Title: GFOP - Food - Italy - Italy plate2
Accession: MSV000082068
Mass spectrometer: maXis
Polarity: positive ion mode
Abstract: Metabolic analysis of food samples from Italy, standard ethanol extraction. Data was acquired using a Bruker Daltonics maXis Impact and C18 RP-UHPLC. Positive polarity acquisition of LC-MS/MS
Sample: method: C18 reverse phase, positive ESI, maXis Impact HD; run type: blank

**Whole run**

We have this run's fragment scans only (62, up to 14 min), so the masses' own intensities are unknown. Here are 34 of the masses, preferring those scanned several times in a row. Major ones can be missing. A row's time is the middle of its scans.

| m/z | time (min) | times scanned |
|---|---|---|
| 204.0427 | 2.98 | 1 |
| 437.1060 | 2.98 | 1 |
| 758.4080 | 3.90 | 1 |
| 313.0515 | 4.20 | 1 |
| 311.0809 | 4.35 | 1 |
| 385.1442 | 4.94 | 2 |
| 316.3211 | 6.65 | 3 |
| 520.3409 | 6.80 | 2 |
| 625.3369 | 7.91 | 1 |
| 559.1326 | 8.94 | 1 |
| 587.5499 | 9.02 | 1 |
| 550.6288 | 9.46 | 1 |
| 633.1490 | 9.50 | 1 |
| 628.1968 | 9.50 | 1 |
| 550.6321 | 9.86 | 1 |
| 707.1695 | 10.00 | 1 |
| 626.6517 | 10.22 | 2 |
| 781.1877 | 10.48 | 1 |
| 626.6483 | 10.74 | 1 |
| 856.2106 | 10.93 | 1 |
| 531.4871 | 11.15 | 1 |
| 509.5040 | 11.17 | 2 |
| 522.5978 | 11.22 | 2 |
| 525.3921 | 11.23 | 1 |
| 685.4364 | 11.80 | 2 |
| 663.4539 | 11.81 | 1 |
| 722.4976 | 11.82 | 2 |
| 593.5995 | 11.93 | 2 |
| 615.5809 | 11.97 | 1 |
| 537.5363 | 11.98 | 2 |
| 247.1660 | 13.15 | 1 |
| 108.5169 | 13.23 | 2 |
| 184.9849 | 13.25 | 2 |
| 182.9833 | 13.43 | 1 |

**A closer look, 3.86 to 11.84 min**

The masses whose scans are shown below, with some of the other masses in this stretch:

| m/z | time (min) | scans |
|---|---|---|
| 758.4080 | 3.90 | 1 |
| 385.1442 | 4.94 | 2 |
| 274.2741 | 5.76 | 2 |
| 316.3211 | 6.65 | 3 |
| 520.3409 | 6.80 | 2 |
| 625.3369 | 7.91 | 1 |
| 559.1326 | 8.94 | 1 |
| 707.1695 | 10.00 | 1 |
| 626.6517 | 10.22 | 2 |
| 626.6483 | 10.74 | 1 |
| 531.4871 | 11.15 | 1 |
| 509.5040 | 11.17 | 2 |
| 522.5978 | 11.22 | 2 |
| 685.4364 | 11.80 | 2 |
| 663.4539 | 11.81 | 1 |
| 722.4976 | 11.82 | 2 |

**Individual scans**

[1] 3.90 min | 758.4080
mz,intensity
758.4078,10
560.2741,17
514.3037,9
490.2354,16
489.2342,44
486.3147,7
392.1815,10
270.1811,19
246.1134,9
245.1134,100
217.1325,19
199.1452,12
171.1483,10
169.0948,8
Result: Likely formula C37H55N7O10 ([M+H]+, ion C37H56N7O10+). Confidence 0.97. Class: Carboxylic acids and derivatives.
Assigned peaks:
- 171.1483 C9H19N2O+
- 199.1452 C10H19N2O2+
- 217.1325 C13H17N2O+
- 246.1134 C14H16NO3+
- 270.1811 C13H24N3O3+
- 489.2342 C24H33N4O7+
- 560.2741 C27H38N5O8+
- 758.4078 C37H56N7O10+ precursor
Candidates for C37H55N7O10 [M+H]+, with the chance of each:
- 0.12 CC(NC(=O)C(NC(=O)C(N)C(C)C)C(C)C)C(=O)N1CCCC1C(=O)NC(Cc1ccccc1)C(=O)N1CCCC1C(=O)NC(CCC(=O)O)C(=O)O (in silico)
- 0.88 none of these

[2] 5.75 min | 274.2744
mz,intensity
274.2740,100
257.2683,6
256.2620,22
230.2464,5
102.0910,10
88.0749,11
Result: Likely formula C16H35NO2 ([M+H]+, ion C16H36NO2+). Confidence 0.91.
Assigned peaks:
- 88.0749 C4H10NO+
- 102.0910 C5H12NO+
- 230.2464 C14H32NO+ (C2H4O lost)
- 256.2620 C16H34NO+ (H2O lost)
- 274.2740 C16H36NO2+ precursor
Candidates, with the chance of each:
- 0.32 Lauryldiethanolamine, CCCCCCCCCCCCN(CCO)CCO as [M+H]+
- 0.05 Palmitic acid, CCCCCCCCCCCCCCCC(=O)O as [M+NH4]+
- 0.63 none of these

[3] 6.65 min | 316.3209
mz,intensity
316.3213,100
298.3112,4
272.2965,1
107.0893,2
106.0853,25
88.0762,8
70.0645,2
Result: Ion formula C19H42NO2+; adduct and structure open. Confidence 1.00.
Assigned peaks:
- 298.3112 C19H40NO+ (H2O lost)
- 316.3213 C19H42NO2+ precursor

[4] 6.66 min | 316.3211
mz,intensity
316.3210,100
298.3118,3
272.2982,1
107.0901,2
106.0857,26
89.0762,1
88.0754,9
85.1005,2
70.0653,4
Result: Ion formula C19H42NO2+; adduct and structure open. Confidence 1.00.
Assigned peaks:
- 85.1005 C6H13+
- 298.3118 C19H40NO+ (H2O lost)
- 316.3210 C19H42NO2+ precursor

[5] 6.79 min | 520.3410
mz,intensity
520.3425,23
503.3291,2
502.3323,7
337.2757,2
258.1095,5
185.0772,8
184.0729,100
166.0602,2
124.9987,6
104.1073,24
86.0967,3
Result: Lipid: LPC 18:2 (C26H50NO7P, [M+H]+).
Assigned peaks:
- 104.1073 C5H14NO+
- 124.9987 C2H6O4P+
- 184.0729 C5H15NO4P+
- 258.1095 C8H21NO6P+
- 502.3323 C26H49NO6P+ (H2O lost)
- 520.3425 C26H51NO7P+ precursor

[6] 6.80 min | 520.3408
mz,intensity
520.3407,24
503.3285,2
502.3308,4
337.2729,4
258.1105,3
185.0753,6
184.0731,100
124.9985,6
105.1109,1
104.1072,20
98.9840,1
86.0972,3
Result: Fragments are those of a lysophosphatidylcholine. Mass fits LPC 18:2, C26H50NO7P, as [M+H]+. Double-bond position and branching are not determined.
Assigned peaks:
- 104.1072 C5H14NO+
- 184.0731 C5H15NO4P+
- 502.3308 C26H49NO6P+ (H2O lost)
- 520.3407 C26H51NO7P+ precursor

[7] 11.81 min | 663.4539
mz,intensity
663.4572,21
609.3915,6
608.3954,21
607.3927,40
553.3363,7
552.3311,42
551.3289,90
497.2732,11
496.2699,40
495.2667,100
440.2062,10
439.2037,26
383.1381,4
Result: Neutral formula C42H63O4P ([M+H]+); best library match Tris(2,4-di-tert-butylphenyl)phosphate, SMILES CC(C)(C)c1ccc(OP(=O)(Oc2ccc(C(C)(C)C)cc2C(C)(C)C)Oc2ccc(C(C)(C)C)cc2C(C)(C)C)c(C(C)(C)C)c1.
Assigned peaks:
- 383.1381 C22H24O4P+
- 439.2037 C26H32O4P+
- 495.2667 C30H40O4P+
- 551.3289 C34H48O4P+
- 607.3927 C38H56O4P+ (C4H8 lost)
- 608.3954 C38H57O4P+•
- 663.4572 C42H64O4P+ precursor

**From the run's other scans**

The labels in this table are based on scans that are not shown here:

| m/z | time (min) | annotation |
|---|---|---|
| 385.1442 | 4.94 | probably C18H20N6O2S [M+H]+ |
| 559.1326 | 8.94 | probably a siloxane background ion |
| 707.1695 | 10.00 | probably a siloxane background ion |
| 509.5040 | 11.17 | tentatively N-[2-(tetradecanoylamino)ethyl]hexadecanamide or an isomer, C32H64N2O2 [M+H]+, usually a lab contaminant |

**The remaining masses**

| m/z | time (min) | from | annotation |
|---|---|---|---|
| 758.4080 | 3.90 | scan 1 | probably C37H55N7O10 [M+H]+ |
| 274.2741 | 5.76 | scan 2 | probably C16H35NO2 [M+H]+ |
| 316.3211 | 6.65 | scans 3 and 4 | C19H42NO2+ |
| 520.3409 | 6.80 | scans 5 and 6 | LPC 18:2, C26H50NO7P [M+H]+ |
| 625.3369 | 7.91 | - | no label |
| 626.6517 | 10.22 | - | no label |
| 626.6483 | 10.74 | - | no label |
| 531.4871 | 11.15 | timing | probably [M+Na]+ of the molecule that gives 509.5040 (C32H64N2O2), usually a lab contaminant |
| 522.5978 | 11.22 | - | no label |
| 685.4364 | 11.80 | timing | probably [M+Na]+ of the molecule that gives 663.4539 (putatively Tris(2,4-di-tert-butylphenyl)phosphate), usually a lab contaminant |
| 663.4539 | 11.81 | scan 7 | putatively Tris(2,4-di-tert-butylphenyl)phosphate, C42H63O4P [M+H]+, usually a lab contaminant |
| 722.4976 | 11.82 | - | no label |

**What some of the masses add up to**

- At 11.17 min, 2 masses probably come from one molecule, tentatively N-[2-(tetradecanoylamino)ethyl]hexadecanamide or an isomer (C32H64N2O2), usually a lab contaminant: 509.5040 [M+H]+ and 531.4871 [M+Na]+.
- At 11.81 min, 2 masses probably come from one molecule, putatively Tris(2,4-di-tert-butylphenyl)phosphate (C42H63O4P), usually a lab contaminant: 663.4539 [M+H]+ and 685.4364 [M+Na]+.